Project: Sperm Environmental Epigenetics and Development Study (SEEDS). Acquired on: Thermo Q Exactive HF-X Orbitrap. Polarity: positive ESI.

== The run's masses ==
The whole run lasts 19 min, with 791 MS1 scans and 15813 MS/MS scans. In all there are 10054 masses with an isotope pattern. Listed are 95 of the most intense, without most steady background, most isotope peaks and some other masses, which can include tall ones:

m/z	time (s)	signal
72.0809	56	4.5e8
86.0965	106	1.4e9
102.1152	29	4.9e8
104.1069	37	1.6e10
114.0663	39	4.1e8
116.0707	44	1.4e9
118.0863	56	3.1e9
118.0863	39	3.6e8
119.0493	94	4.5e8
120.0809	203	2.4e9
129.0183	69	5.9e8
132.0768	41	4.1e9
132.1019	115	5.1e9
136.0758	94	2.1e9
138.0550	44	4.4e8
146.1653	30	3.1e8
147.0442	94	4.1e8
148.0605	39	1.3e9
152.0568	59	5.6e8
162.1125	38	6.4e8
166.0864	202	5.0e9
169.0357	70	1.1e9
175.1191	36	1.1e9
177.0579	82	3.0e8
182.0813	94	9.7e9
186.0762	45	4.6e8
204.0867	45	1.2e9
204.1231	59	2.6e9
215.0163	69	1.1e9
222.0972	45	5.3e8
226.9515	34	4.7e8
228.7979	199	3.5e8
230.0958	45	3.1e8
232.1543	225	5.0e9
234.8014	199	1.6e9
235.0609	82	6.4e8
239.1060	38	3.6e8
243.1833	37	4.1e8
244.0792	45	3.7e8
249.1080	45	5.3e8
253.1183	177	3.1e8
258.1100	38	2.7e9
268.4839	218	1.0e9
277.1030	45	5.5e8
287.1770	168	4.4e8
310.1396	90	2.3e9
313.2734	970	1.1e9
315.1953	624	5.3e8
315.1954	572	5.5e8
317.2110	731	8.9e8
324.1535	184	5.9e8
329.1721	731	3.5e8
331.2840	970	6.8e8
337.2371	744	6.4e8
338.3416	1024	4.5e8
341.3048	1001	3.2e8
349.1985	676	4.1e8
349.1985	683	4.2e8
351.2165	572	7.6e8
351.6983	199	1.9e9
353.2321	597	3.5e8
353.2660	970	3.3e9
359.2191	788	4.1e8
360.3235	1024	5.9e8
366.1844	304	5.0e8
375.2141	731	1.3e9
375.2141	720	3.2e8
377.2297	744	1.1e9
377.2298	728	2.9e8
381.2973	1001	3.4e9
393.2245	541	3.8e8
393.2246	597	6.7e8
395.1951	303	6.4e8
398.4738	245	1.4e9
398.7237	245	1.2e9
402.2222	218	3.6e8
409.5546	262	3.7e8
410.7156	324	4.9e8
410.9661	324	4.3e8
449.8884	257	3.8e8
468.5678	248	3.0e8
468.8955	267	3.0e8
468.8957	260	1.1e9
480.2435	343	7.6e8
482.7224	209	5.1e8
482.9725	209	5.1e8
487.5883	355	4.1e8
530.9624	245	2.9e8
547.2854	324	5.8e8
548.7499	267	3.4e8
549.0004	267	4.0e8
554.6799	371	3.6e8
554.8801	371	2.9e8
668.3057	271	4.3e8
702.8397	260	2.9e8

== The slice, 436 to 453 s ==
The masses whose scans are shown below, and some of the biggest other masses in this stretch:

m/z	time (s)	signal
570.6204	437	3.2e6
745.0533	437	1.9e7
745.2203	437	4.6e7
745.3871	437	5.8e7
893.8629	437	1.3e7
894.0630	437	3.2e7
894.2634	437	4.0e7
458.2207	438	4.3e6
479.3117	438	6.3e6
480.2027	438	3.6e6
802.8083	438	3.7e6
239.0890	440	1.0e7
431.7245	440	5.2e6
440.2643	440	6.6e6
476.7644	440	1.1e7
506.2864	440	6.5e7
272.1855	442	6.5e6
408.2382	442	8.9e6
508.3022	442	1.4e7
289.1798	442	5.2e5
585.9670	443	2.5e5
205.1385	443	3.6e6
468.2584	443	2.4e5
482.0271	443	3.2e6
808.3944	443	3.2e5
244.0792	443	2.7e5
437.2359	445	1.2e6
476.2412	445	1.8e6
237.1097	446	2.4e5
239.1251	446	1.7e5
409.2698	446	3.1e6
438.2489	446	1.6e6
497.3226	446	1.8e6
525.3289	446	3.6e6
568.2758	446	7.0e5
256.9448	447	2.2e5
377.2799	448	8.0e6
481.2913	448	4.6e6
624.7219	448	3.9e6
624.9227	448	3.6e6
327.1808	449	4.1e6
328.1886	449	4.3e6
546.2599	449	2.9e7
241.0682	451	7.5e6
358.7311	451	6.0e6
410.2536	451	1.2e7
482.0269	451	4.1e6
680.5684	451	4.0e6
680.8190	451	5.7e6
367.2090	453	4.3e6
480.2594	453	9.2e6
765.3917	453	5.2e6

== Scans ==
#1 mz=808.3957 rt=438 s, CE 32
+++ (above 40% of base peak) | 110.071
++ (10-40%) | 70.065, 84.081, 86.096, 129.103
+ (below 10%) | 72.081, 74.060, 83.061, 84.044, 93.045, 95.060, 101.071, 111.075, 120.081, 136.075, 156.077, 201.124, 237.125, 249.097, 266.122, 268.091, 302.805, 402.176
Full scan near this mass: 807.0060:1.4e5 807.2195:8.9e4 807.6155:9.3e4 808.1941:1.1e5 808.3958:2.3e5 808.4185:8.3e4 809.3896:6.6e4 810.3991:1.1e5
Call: Small ions: 129.103 C6H13N2O+, 110.071 C5H8N3+, 86.096 C5H12N+, 84.081 C5H10N+, 70.065 C4H8N+. Often a marker: 110.071 (histidine immonium), 86.096 (leucine or isoleucine immonium); isomers are possible. Formula: undetermined. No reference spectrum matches.

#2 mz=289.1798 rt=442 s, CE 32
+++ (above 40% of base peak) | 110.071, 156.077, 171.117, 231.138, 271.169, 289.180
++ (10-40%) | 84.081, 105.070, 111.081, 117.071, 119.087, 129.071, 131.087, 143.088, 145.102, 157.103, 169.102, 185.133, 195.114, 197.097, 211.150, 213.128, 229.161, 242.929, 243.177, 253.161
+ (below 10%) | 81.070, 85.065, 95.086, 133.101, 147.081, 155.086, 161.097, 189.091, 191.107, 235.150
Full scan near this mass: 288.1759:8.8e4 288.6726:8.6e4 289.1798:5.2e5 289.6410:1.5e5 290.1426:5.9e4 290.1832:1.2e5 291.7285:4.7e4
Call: Losses from the precursor: H2O to 271.169. Small ions: 171.117 C13H15+, 111.081 C7H11O+, 110.071 C5H8N3+, 105.070 C8H9+, 84.081 C5H10N+. Often a marker: 110.071 (histidine immonium), 84.081 (lysine or pipecolate immonium); isomers are possible. Formula: undetermined. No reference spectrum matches.

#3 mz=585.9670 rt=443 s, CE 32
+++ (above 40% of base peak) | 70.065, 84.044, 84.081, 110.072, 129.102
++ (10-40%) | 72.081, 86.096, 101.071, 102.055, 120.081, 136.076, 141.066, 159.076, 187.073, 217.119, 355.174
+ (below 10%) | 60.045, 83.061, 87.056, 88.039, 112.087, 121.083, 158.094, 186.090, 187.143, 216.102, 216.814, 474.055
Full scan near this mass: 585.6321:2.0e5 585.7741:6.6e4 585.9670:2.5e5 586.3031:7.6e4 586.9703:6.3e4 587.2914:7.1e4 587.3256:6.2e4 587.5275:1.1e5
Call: Small ions: 129.102 C6H13N2O+, 110.072 C5H8N3+, 84.081 C5H10N+, 84.044 C4H6NO+, 70.065 C4H8N+. Often a marker: 110.072 (histidine immonium), 84.081 (lysine or pipecolate immonium), 84.044 (glutamate or glutamine fragment); isomers are possible. Formula: undetermined. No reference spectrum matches. The spectrum may be mixed.

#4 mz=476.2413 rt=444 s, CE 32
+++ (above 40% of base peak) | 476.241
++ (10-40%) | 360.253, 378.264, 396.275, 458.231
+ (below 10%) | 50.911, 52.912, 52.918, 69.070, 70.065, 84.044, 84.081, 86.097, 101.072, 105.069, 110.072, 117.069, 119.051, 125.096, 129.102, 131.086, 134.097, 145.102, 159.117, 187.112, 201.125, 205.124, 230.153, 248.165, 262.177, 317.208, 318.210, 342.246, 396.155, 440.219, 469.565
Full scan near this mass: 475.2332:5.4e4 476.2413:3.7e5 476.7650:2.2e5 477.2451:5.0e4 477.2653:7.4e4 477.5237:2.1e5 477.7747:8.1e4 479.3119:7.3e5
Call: Losses from the precursor: H2O to 458.231, 2 H2O to 440.219. Ion formula probably C24H39KNO6+. This ion alone may not settle the call.

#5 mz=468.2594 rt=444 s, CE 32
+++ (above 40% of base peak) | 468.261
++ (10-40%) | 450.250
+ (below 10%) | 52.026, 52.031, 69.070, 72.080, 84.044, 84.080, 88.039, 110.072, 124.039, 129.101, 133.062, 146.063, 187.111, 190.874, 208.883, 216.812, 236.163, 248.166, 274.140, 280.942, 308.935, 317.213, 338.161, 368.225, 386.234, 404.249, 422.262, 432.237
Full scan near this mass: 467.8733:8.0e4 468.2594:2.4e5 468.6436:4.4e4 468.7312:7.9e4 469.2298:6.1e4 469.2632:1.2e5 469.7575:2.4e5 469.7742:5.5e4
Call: Losses from the precursor: H2O to 450.250. Peaks explained: 450.250 C24H36NO7+, 386.234 C23H32NO4+, 72.080 C4H10N+. Ion formula probably C24H38NO8+.

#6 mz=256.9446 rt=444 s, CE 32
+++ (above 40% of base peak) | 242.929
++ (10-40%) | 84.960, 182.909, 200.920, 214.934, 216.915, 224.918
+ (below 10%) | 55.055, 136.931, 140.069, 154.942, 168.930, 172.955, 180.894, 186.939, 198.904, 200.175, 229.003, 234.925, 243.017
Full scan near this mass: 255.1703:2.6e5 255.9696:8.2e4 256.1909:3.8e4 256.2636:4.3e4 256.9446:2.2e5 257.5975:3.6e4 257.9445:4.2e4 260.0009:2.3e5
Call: Reads as inorganic or metal-containing ion.

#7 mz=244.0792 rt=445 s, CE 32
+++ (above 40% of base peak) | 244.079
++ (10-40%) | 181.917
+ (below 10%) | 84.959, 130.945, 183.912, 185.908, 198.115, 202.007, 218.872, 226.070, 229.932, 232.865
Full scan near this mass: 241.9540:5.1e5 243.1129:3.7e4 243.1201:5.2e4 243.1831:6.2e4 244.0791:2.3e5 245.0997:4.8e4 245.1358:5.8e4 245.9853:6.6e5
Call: Losses from the precursor: H2O to 226.070. Ion formula probably C8H15NNaO6+.

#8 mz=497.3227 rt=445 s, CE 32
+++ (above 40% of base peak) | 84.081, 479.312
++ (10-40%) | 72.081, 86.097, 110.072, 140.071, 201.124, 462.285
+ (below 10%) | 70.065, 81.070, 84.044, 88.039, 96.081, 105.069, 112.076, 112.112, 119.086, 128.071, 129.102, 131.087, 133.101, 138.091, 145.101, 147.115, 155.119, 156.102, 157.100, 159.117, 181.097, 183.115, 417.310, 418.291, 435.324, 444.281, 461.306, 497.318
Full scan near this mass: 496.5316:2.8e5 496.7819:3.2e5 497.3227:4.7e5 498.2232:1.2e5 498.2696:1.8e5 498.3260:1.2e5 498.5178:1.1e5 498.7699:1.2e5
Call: Losses from the precursor: H2O to 479.312. Assigned product ions: 479.312 C26H43N2O6+, 201.124 C9H17N2O3+, 140.071 C7H10NO2+, 84.081 C5H10N+. Ion formula probably C26H45N2O7+. The spectrum may be mixed.

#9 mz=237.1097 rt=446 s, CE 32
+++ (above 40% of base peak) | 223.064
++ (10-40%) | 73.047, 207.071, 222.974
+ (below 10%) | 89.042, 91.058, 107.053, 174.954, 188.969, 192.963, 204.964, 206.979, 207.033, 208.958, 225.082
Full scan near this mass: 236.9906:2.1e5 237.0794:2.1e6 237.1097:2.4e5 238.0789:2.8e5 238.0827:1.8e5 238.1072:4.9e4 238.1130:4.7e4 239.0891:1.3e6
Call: Reads as siloxane background ion. The spectrum may be mixed.

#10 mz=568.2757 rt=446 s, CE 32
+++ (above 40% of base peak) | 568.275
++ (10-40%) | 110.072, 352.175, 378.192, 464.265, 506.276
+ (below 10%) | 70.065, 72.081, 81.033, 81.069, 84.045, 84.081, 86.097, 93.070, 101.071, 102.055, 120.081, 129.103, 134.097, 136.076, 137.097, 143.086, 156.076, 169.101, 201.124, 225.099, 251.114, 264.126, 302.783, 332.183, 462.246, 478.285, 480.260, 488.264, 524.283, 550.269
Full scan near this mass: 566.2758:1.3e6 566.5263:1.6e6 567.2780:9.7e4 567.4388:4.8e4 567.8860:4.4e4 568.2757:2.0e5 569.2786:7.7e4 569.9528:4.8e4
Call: Small ions: 110.072 C5H8N3+, 86.097 C5H12N+, 84.081 C5H10N+, 84.045 C4H6NO+, 70.065 C4H8N+. Often a marker: 110.072 (histidine immonium), 86.097 (leucine or isoleucine immonium), 84.081 (lysine or pipecolate immonium); isomers are possible. Formula: undetermined. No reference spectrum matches.

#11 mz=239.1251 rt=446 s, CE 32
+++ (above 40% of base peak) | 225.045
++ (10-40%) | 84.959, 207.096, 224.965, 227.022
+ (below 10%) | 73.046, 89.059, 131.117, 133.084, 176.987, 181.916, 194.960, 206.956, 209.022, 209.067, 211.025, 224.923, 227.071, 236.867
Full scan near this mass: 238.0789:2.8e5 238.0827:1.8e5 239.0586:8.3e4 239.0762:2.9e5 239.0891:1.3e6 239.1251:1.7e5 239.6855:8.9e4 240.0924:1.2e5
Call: Reads as siloxane background ion. The spectrum may be mixed.

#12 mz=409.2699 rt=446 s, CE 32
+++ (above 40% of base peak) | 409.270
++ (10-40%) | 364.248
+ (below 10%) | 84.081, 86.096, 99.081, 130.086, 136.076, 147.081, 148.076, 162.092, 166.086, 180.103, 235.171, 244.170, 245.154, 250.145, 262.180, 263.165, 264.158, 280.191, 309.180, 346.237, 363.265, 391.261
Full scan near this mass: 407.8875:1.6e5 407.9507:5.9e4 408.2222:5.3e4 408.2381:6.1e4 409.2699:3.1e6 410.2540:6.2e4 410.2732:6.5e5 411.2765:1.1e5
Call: Fragment formulas: 364.248 C21H34NO4+, 262.180 C16H24NO2+. Composition C22H37N2O5+; not identified further.

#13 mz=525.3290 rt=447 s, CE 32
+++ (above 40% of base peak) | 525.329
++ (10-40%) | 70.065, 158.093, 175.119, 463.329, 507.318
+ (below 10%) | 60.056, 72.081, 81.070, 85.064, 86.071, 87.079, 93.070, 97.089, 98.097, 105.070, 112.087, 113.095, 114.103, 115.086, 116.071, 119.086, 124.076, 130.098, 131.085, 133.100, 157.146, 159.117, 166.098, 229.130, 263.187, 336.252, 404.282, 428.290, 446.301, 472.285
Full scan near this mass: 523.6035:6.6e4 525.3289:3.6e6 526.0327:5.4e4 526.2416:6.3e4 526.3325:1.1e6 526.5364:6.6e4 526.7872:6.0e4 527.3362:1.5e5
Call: C26H45N4O7+; most likely C26H44N4O7 as [M+H]+. No structure assigned.

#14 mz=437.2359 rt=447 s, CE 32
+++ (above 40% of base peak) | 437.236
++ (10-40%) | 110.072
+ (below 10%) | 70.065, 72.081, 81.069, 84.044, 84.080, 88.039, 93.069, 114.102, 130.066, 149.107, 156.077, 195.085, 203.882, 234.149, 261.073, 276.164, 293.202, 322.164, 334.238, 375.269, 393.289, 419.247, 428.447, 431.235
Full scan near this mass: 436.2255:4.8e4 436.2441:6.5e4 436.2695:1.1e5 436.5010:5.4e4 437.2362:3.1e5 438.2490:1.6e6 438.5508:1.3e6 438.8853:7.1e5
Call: Small ions: 156.077 C6H10N3O2+, 110.072 C5H8N3+, 84.080 C5H10N+, 81.069 C6H9+, 72.081 C4H10N+. Often a marker: 110.072 (histidine immonium), 84.080 (lysine or pipecolate immonium); isomers are possible. Formula: undetermined. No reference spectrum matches.

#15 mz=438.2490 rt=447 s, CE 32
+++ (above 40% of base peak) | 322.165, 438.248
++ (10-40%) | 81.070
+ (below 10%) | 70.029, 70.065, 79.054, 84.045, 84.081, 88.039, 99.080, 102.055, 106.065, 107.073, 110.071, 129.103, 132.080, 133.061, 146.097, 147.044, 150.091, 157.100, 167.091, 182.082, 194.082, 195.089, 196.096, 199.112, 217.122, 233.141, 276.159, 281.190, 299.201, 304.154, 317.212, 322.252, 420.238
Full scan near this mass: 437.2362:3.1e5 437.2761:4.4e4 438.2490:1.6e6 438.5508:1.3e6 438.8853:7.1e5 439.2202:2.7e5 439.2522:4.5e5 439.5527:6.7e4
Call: Peaks explained: 420.238 C23H34NO6+, 322.165 C17H24NO5+, 81.070 C6H9+. Ion formula probably C23H36NO7+. The spectrum may be mixed.

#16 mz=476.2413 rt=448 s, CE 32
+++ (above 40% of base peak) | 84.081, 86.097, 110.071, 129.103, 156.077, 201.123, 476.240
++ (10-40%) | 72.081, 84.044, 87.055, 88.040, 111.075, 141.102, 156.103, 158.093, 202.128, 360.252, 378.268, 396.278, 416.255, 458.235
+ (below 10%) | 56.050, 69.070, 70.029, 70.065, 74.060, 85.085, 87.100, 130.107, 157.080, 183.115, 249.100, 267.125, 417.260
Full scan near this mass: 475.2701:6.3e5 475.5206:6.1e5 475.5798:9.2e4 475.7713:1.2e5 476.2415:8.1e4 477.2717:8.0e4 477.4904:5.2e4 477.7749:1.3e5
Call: Small ions: 156.077 C6H10N3O2+, 129.103 C6H13N2O+, 110.071 C5H8N3+, 86.097 C5H12N+, 84.081 C5H10N+. Often a marker: 110.071 (histidine immonium), 86.097 (leucine or isoleucine immonium), 84.081 (lysine or pipecolate immonium); isomers are possible. Formula: undetermined. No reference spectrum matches. The spectrum may be mixed.

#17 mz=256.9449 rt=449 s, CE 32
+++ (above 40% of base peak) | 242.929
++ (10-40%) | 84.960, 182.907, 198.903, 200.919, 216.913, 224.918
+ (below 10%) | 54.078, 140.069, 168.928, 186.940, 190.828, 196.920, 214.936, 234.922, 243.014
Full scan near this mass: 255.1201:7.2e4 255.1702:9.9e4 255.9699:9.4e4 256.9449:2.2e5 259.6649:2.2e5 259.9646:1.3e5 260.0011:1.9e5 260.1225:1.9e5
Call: Reads as inorganic or metal-containing ion.

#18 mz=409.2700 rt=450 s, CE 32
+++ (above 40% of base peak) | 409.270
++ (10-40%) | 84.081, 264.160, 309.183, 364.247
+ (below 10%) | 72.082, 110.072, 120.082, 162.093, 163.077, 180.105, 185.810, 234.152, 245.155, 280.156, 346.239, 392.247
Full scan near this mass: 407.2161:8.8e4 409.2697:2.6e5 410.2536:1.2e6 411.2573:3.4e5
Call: Composition C22H37N2O5+; not identified further. A better scan would help confirm this.

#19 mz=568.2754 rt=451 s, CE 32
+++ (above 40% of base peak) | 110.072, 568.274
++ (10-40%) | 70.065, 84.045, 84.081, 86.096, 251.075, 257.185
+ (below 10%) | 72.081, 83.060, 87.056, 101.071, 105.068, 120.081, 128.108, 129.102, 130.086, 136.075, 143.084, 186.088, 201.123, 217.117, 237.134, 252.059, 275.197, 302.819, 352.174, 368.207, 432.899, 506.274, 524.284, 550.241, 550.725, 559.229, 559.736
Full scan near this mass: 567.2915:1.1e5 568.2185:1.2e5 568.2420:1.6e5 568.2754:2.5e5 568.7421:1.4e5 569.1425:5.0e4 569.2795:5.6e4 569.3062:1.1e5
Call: Small ions: 110.072 C5H8N3+, 86.096 C5H12N+, 84.081 C5H10N+, 84.045 C4H6NO+, 70.065 C4H8N+. Often a marker: 110.072 (histidine immonium), 86.096 (leucine or isoleucine immonium), 84.081 (lysine or pipecolate immonium); isomers are possible. Formula: undetermined. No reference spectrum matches. The spectrum may be mixed.

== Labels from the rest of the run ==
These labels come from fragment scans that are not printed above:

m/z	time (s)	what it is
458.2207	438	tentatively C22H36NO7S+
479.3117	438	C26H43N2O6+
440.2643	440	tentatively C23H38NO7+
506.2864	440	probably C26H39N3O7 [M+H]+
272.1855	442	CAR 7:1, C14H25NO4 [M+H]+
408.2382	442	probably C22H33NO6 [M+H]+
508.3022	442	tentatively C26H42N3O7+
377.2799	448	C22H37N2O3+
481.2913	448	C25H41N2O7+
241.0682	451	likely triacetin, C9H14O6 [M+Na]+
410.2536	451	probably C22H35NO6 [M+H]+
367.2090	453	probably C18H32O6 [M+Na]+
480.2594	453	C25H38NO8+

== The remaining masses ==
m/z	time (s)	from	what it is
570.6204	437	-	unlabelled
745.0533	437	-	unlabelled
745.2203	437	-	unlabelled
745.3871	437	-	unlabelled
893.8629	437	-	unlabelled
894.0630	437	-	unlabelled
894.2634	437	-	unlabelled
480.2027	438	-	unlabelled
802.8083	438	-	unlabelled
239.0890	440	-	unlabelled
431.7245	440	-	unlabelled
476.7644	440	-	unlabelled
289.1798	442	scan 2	unlabelled
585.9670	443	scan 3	unlabelled
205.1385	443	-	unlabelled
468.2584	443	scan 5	tentatively C24H38NO8+
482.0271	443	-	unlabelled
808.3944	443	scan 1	unlabelled
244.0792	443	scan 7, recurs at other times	tentatively C8H15NNaO6+ (perhaps background, or a peak's tail)
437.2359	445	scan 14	unlabelled
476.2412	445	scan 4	tentatively C24H39KNO6+
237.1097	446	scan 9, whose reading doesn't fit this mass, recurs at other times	unlabelled (perhaps background, or a peak's tail)
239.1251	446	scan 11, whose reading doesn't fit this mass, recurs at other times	unlabelled (perhaps background, or a peak's tail)
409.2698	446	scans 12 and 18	C22H37N2O5+
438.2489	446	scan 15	tentatively C23H36NO7+ (the spectrum may be mixed)
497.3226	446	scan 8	tentatively C26H45N2O7+ (the spectrum may be mixed)
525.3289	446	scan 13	probably C26H44N4O7 [M+H]+
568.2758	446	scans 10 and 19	unlabelled
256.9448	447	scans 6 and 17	probably an inorganic or metal-containing ion
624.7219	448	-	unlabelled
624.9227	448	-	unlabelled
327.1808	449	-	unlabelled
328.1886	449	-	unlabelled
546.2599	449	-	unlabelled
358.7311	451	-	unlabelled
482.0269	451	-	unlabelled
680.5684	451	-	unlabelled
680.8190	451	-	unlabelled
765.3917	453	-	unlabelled